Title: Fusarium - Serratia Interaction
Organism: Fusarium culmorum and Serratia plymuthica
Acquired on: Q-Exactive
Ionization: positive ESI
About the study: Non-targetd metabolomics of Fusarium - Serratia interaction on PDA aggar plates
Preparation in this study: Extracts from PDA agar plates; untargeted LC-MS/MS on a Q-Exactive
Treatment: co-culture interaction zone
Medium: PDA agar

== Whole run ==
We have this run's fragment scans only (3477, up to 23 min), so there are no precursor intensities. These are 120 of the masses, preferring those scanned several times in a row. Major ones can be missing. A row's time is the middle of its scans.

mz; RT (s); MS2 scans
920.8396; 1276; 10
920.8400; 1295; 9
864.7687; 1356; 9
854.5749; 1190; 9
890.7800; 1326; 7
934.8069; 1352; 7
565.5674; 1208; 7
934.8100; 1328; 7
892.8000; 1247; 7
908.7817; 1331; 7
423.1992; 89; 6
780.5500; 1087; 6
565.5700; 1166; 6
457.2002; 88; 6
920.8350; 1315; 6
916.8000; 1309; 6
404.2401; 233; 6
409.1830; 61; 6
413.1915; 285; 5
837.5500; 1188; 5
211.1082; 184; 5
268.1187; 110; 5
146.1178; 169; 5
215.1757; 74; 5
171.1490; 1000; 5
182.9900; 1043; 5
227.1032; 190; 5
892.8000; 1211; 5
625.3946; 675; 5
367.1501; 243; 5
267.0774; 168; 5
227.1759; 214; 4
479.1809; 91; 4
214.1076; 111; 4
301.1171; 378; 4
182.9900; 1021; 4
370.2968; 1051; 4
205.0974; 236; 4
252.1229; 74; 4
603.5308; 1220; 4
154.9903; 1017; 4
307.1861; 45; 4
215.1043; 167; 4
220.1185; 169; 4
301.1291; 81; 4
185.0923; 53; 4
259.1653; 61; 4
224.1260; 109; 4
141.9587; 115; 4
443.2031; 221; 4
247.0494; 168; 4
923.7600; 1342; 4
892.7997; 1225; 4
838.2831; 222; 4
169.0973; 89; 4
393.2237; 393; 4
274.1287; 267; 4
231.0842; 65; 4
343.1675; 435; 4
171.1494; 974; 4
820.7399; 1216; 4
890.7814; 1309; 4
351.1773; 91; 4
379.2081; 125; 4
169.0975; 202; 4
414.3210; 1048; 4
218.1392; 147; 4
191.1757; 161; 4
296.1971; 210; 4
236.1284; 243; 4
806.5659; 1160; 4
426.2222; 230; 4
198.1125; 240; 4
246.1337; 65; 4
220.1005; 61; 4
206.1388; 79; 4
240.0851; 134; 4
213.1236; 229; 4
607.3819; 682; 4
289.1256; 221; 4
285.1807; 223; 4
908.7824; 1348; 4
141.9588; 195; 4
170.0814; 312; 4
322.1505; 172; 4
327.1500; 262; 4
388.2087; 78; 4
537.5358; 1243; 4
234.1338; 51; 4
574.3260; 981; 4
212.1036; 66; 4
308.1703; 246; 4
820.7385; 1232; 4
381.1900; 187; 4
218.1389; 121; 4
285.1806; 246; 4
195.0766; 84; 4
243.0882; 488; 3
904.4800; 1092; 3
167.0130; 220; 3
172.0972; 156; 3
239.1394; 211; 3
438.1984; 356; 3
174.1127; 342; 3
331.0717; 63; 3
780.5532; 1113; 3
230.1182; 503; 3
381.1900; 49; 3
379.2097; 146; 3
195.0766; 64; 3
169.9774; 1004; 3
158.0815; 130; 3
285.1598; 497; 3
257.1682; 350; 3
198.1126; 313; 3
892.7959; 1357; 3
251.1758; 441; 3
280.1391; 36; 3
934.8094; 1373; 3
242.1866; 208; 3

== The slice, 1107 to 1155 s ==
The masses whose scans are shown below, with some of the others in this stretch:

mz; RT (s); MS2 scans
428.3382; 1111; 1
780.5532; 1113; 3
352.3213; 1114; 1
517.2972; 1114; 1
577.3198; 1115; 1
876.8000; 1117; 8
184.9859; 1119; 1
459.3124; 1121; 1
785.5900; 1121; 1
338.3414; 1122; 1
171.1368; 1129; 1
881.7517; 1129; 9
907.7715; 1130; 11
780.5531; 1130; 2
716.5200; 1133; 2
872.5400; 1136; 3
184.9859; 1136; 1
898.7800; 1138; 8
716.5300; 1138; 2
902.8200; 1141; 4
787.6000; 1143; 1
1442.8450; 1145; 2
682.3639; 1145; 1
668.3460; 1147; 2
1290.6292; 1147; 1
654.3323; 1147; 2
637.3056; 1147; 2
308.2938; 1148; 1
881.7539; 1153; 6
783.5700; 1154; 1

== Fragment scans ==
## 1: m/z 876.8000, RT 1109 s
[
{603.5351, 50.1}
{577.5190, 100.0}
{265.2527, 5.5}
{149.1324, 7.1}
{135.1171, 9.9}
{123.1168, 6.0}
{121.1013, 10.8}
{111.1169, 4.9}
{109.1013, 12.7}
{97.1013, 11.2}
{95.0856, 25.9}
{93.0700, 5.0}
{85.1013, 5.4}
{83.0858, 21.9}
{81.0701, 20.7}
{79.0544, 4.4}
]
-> Lipid: TG 52:2 (C55H102O6, [M+NH4]+).
Annotated peaks: 79.0544 C6H7+ | 81.0701 C6H9+ | 83.0858 C6H11+ | 85.1013 C6H13+ | 93.0700 C7H9+ | 95.0856 C7H11+ | 97.1013 C7H13+ | 109.1013 C8H13+ | 111.1169 C8H15+ | 121.1013 C9H13+ | 123.1168 C9H15+ | 135.1171 C10H15+ | 149.1324 C11H17+ | 265.2527 C18H33O+ | 577.5190 C37H69O4+ | 603.5351 C39H71O4+

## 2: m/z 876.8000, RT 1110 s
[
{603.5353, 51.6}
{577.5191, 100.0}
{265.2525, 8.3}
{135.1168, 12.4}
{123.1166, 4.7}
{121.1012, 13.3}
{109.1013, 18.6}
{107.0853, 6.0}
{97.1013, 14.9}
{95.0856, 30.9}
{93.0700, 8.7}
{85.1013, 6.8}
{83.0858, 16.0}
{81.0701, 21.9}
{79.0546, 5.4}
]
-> Level 3: TG 52:2 | C55H102O6 | [M+NH4]+. Only the total of carbons and double bonds is known.
Annotated peaks: 79.0546 C6H7+ | 81.0701 C6H9+ | 83.0858 C6H11+ | 85.1013 C6H13+ | 93.0700 C7H9+ | 95.0856 C7H11+ | 97.1013 C7H13+ | 107.0853 C8H11+ | 109.1013 C8H13+ | 121.1012 C9H13+ | 123.1166 C9H15+ | 135.1168 C10H15+ | 265.2525 C18H33O+ | 577.5191 C37H69O4+ | 603.5353 C39H71O4+

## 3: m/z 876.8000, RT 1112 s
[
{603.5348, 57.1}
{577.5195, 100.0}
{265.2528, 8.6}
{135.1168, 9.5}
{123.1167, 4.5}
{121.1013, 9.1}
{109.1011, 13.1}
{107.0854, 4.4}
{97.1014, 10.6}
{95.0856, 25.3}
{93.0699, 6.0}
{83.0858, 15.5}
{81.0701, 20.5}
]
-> [M+NH4]+ of TG 52:2, C55H102O6 (rule-based lipid annotation). Only the total of carbons and double bonds is known.
Annotated peaks: 81.0701 C6H9+ | 83.0858 C6H11+ | 93.0699 C7H9+ | 95.0856 C7H11+ | 97.1014 C7H13+ | 107.0854 C8H11+ | 109.1011 C8H13+ | 121.1013 C9H13+ | 123.1167 C9H15+ | 135.1168 C10H15+ | 265.2528 C18H33O+ | 577.5195 C37H69O4+ | 603.5348 C39H71O4+

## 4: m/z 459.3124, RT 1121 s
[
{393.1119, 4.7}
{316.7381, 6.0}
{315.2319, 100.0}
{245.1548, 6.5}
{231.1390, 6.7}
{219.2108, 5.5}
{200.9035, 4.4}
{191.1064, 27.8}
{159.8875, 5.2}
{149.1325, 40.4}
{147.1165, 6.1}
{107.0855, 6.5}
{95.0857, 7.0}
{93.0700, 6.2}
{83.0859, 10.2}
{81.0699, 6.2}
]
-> Ion C28H43O5+, likely [M+H]+ of C28H42O5; structure open. Likely class: Prenol lipids.
Structure candidates for C28H42O5 [M+H]+, most likely first: Chaxine B, CC(C)C(C)C=CC(C)C1CCC2C(=CC(=O)OC3(C)CCC(O)CC3=O)C(=O)CCC21C, p=0.42 | CC(C)C(C)C=CC(C)C1CCC2C(=CC(=O)OC3CCC(C)(O)C(=O)C3)C(=O)CCC21C, p=0.21 | not listed, p=0.37
Annotated peaks: 81.0699 C6H9+ | 83.0859 C6H11+ | 93.0700 C7H9+ | 95.0857 C7H11+ | 107.0855 C8H11+ | 147.1165 C11H15+ | 149.1325 C11H17+ | 191.1064 C12H15O2+ | 219.2108 C16H27+ | 231.1390 C15H19O2+ | 245.1548 C16H21O2+ | 315.2319 C21H31O2+

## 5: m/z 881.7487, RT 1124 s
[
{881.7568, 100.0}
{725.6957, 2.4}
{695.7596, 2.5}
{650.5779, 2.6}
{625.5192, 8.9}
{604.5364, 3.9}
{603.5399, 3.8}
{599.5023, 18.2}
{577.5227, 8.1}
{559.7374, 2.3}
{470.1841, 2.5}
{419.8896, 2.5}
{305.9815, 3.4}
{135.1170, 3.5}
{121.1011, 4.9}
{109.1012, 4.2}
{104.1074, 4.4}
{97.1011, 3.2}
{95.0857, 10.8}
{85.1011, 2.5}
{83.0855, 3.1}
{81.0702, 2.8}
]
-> Low-mass fragments fit 135.1170 C10H15+, 121.1011 C9H13+, 109.1012 C8H13+, 104.1074 C5H14NO+, 97.1011 C7H13+, 95.0857 C7H11+, 85.1011 C6H13+, 83.0855 C6H11+, 81.0702 C6H9+.

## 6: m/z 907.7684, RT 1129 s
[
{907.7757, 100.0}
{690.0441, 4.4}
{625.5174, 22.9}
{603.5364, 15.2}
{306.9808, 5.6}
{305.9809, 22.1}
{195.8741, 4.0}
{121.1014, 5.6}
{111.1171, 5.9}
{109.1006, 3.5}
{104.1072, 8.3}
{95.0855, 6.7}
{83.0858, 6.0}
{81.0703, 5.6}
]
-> Tentative composition C57H104NaO6+. Likely class: Glycerolipids.
Annotated peaks: 81.0703 C6H9+ | 83.0858 C6H11+ | 95.0855 C7H11+ | 109.1006 C8H13+ | 111.1171 C8H15+ | 121.1014 C9H13+ | 603.5364 C39H71O4+ | 907.7757 precursor

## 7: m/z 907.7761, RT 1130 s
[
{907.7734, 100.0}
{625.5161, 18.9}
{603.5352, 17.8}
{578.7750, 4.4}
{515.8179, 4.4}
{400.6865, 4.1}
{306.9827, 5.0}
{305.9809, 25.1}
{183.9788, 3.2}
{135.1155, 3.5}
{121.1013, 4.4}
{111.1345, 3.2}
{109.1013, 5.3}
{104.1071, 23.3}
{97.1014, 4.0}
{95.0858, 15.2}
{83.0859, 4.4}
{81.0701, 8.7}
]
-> Tentative composition C57H104NaO6+. Likely class: Glycerolipids.
Annotated peaks: 81.0701 C6H9+ | 83.0859 C6H11+ | 95.0858 C7H11+ | 97.1014 C7H13+ | 109.1013 C8H13+ | 121.1013 C9H13+ | 907.7734 precursor

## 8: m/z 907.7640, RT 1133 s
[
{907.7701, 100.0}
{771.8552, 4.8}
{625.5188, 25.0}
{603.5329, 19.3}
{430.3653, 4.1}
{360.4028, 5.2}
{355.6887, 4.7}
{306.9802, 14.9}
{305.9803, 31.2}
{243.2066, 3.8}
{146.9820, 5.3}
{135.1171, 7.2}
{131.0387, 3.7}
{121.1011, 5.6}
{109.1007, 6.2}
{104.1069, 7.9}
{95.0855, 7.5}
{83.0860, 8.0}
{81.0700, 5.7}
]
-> Low-mass fragments fit 135.1171 C10H15+, 121.1011 C9H13+, 109.1007 C8H13+, 104.1069 C5H14NO+, 95.0855 C7H11+, 83.0860 C6H11+, 81.0700 C6H9+.

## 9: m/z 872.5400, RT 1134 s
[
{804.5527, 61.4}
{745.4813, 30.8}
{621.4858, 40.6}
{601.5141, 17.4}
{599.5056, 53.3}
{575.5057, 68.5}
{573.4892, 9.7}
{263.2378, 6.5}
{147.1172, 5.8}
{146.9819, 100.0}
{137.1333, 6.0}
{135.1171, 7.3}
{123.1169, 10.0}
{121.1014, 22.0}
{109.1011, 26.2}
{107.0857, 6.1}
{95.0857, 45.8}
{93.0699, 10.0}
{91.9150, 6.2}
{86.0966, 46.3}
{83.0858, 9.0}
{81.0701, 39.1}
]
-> Low-mass fragments fit 147.1172 C11H15+, 137.1333 C10H17+, 135.1171 C10H15+, 123.1169 C9H15+, 121.1014 C9H13+, 109.1011 C8H13+, 107.0857 C8H11+, 95.0857 C7H11+, 93.0699 C7H9+, 86.0966 C5H12N+, 83.0858 C6H11+, 81.0701 C6H9+.

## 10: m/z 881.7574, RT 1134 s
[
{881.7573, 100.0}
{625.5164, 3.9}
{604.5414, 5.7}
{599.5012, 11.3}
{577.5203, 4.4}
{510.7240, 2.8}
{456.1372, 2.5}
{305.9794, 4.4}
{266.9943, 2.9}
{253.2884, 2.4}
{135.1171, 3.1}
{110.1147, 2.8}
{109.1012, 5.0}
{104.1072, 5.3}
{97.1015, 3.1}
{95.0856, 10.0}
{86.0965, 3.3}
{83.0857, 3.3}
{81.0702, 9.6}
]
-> Low-mass fragments fit 135.1171 C10H15+, 109.1012 C8H13+, 104.1072 C5H14NO+, 97.1015 C7H13+, 95.0856 C7H11+, 86.0965 C5H12N+, 83.0857 C6H11+, 81.0702 C6H9+.

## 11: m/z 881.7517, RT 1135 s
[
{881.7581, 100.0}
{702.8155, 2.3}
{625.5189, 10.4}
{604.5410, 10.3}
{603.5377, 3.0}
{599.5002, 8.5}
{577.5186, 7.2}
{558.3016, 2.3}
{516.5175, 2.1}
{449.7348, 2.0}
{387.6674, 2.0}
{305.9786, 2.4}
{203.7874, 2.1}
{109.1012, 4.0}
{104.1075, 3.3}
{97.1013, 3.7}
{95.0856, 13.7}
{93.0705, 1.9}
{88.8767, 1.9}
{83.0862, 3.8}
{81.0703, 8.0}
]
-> Ion C55H102NaO6+, likely [M+Na]+ of C55H102O6; structure open. Likely class: Glycerolipids. A better scan would help confirm this.
Annotated peaks: 81.0703 C6H9+ | 83.0862 C6H11+ | 93.0705 C7H9+ | 95.0856 C7H11+ | 97.1013 C7H13+ | 109.1012 C8H13+ | 599.5002 C37H68NaO4+ | 603.5377 C39H71O4+ | 625.5189 C39H70NaO4+ | 881.7581 precursor

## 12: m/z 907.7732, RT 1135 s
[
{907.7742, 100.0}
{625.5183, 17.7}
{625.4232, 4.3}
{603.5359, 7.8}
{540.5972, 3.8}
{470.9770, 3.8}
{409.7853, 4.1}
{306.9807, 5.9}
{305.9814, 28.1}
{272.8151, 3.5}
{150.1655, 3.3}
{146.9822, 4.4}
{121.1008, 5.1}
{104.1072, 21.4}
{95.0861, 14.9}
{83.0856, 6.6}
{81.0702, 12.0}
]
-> Composition C57H104NaO6+; not identified further. This ion alone may not settle the call.

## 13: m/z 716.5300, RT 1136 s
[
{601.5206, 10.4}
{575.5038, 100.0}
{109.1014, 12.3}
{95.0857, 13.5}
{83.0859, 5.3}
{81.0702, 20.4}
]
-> Low-mass fragments fit 109.1014 C8H13+, 95.0857 C7H11+, 83.0859 C6H11+, 81.0702 C6H9+.

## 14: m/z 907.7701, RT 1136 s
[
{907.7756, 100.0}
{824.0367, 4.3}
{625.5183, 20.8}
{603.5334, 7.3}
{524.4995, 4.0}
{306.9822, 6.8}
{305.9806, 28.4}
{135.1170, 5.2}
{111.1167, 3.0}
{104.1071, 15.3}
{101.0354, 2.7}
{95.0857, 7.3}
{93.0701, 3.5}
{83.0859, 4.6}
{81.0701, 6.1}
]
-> Tentative composition C57H104NaO6+.

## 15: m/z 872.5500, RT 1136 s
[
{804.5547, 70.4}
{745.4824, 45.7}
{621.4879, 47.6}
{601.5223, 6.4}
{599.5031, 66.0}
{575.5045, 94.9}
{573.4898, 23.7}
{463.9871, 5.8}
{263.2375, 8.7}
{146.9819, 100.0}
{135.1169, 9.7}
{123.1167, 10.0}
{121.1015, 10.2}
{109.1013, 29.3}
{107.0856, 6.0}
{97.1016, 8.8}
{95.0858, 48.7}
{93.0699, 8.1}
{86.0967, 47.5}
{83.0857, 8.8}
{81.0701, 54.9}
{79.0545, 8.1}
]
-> Low-mass fragments fit 135.1169 C10H15+, 123.1167 C9H15+, 121.1015 C9H13+, 109.1013 C8H13+, 107.0856 C8H11+, 97.1016 C7H13+, 95.0858 C7H11+, 93.0699 C7H9+, 86.0967 C5H12N+, 83.0857 C6H11+, 81.0701 C6H9+, 79.0545 C6H7+.

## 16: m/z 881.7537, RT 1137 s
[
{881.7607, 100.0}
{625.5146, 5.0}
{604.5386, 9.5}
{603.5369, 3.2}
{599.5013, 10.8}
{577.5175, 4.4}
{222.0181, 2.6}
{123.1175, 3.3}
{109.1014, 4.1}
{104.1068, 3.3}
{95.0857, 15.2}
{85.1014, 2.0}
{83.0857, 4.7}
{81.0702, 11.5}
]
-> Ion C55H102NaO6+, likely [M+Na]+ of C55H102O6; structure open. A better scan would help confirm this.
Annotated peaks: 81.0702 C6H9+ | 83.0857 C6H11+ | 85.1014 C6H13+ | 95.0857 C7H11+ | 109.1014 C8H13+ | 123.1175 C9H15+ | 603.5369 C39H71O4+ | 625.5146 C39H70NaO4+ | 881.7607 precursor

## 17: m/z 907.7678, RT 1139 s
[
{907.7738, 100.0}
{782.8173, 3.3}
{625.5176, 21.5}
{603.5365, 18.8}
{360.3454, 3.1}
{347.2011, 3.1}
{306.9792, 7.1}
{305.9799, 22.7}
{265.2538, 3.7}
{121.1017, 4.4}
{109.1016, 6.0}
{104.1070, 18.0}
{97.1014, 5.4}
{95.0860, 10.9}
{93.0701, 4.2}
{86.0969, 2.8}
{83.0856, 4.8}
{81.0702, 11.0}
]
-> Low-mass fragments fit 121.1017 C9H13+, 109.1016 C8H13+, 104.1070 C5H14NO+, 97.1014 C7H13+, 95.0860 C7H11+, 93.0701 C7H9+, 86.0969 C5H12N+, 83.0856 C6H11+, 81.0702 C6H9+.

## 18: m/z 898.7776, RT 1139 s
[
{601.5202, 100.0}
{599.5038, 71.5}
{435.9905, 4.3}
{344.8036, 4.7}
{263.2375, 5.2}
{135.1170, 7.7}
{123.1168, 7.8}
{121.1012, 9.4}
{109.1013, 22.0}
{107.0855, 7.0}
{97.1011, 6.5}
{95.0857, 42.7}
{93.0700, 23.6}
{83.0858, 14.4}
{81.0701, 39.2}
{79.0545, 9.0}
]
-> Low-mass fragments fit 135.1170 C10H15+, 123.1168 C9H15+, 121.1012 C9H13+, 109.1013 C8H13+, 107.0855 C8H11+, 97.1011 C7H13+, 95.0857 C7H11+, 93.0700 C7H9+, 83.0858 C6H11+, 81.0701 C6H9+, 79.0545 C6H7+.

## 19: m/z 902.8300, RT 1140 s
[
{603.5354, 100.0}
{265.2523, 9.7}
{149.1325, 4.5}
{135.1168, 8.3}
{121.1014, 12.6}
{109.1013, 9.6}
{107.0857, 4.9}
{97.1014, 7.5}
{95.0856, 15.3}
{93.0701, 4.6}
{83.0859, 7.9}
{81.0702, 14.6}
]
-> Low-mass fragments fit 135.1168 C10H15+, 121.1014 C9H13+, 109.1013 C8H13+, 97.1014 C7H13+, 95.0856 C7H11+, 83.0859 C6H11+, 81.0702 C6H9+.

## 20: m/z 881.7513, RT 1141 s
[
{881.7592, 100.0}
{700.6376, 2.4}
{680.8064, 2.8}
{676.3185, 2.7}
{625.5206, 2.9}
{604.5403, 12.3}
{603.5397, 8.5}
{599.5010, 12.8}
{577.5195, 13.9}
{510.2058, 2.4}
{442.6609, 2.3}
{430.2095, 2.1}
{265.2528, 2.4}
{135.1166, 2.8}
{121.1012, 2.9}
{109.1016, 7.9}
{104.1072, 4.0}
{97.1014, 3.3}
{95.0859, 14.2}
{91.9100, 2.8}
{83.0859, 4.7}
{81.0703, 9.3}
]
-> Low-mass fragments fit 135.1166 C10H15+, 121.1012 C9H13+, 109.1016 C8H13+, 104.1072 C5H14NO+, 97.1014 C7H13+, 95.0859 C7H11+, 83.0859 C6H11+, 81.0703 C6H9+.

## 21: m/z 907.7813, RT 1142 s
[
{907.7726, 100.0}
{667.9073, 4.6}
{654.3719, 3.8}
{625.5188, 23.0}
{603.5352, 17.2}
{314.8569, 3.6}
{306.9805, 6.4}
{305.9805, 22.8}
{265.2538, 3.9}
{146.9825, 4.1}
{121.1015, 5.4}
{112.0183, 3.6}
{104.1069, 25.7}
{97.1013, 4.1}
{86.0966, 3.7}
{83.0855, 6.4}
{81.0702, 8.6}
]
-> Low-mass fragments fit 121.1015 C9H13+, 104.1069 C5H14NO+, 97.1013 C7H13+, 86.0966 C5H12N+, 83.0855 C6H11+, 81.0702 C6H9+.

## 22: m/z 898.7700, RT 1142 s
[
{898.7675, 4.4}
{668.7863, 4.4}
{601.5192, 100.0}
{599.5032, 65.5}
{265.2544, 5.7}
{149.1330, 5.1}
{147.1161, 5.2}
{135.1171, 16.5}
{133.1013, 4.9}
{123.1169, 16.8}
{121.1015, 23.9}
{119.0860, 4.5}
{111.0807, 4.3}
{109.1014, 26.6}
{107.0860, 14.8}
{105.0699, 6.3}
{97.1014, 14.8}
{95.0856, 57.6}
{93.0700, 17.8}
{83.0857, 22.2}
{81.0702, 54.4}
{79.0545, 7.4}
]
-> Low-mass fragments fit 149.1330 C11H17+, 147.1161 C11H15+, 135.1171 C10H15+, 123.1169 C9H15+, 121.1015 C9H13+, 109.1014 C8H13+, 107.0860 C8H11+, 105.0699 C8H9+, 97.1014 C7H13+, 95.0856 C7H11+, 93.0700 C7H9+, 83.0857 C6H11+, 81.0702 C6H9+, 79.0545 C6H7+.

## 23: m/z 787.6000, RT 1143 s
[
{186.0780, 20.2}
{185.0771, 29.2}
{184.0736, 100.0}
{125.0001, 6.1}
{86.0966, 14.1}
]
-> Tentative composition C44H85NO8P+. What was isolated is the M+1 isotope of that ion.

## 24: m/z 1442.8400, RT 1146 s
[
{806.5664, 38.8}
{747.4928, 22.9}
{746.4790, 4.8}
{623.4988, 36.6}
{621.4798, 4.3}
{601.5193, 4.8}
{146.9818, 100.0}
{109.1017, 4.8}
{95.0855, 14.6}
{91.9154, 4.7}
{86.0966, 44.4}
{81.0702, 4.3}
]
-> Low-mass fragments fit 95.0855 C7H11+, 86.0966 C5H12N+.

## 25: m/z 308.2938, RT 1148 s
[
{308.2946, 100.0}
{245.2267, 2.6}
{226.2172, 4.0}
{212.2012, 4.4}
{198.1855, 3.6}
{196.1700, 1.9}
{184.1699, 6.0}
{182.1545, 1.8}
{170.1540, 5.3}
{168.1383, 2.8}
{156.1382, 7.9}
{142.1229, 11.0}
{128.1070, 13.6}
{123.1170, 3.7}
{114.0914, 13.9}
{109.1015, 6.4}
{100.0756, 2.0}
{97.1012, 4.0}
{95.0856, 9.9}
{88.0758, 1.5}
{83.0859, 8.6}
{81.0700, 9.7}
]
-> Ion C20H38NO+, likely [M+H]+ of C20H37NO; structure open. Likely class: Fatty Acyls.
Annotated peaks: 81.0700 C6H9+ | 83.0859 C6H11+ | 88.0758 C4H10NO+ | 95.0856 C7H11+ | 97.1012 C7H13+ | 100.0756 C5H10NO+ | 109.1015 C8H13+ | 114.0914 C6H12NO+ | 123.1170 C9H15+ | 128.1070 C7H14NO+ | 142.1229 C8H16NO+ | 156.1382 C9H18NO+ | 168.1383 C10H18NO+ | 170.1540 C10H20NO+ | 182.1545 C11H20NO+ | 184.1699 C11H22NO+ | 196.1700 C12H22NO+ | 198.1855 C12H24NO+ | 212.2012 C13H26NO+ (loss of C7H12) | 226.2172 C14H28NO+ (loss of C6H10) | 245.2267 C18H29+ | 308.2946 precursor

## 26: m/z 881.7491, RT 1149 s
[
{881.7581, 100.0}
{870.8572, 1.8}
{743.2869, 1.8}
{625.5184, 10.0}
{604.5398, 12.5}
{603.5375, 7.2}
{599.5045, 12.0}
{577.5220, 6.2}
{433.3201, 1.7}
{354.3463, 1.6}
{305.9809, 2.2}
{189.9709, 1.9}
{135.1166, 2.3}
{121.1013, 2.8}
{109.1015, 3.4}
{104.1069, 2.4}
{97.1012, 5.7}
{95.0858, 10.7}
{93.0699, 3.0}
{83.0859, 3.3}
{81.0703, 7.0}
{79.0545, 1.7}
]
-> Tentative composition C55H100NaO6+.

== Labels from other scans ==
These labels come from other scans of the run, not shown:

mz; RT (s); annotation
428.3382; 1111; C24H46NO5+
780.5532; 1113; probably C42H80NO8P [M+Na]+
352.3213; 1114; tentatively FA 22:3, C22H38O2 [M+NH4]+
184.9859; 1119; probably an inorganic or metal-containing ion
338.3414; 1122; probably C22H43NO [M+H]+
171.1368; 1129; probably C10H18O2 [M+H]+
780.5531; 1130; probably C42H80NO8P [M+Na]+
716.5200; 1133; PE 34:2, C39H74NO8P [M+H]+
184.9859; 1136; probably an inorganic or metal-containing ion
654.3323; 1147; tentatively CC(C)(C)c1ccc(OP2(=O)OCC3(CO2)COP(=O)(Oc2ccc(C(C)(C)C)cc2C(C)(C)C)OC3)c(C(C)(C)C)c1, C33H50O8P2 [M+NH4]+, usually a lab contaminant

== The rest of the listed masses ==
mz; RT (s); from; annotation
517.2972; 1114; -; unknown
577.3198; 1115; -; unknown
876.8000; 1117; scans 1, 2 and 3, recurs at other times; TG 52:2, C55H102O6 [M+NH4]+ (perhaps background, or a peak's tail)
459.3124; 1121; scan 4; probably C28H42O5 [M+H]+
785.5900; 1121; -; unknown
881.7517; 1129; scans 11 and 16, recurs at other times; probably C55H102O6 [M+Na]+ (perhaps background, or a peak's tail)
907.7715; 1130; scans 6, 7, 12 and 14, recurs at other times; tentatively C57H104NaO6+ (perhaps background, or a peak's tail)
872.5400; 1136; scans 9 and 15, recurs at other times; unknown (perhaps background, or a peak's tail)
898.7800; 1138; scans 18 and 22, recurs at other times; unknown (perhaps background, or a peak's tail)
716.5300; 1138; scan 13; unknown
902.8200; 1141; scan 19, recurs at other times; unknown (perhaps background, or a peak's tail)
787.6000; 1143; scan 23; perhaps an isotope peak of C44H85NO8P+
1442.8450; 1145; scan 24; unknown
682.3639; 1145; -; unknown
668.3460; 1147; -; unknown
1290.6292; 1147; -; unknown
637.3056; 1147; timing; probably [M+H]+ of the molecule that gives 654.3323 (C33H50O8P2), usually a lab contaminant
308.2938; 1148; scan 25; probably C20H37NO [M+H]+
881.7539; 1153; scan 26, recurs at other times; perhaps an isotope peak of C55H100NaO6+ (perhaps background, or a peak's tail)
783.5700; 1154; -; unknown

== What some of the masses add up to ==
- At 1147 s, 2 masses probably come from one molecule, tentatively CC(C)(C)c1ccc(OP2(=O)OCC3(CO2)COP(=O)(Oc2ccc(C(C)(C)C)cc2C(C)(C)C)OC3)c(C(C)(C)C)c1 (C33H50O8P2), usually a lab contaminant: 654.3323 [M+NH4]+ and 637.3056 [M+H]+.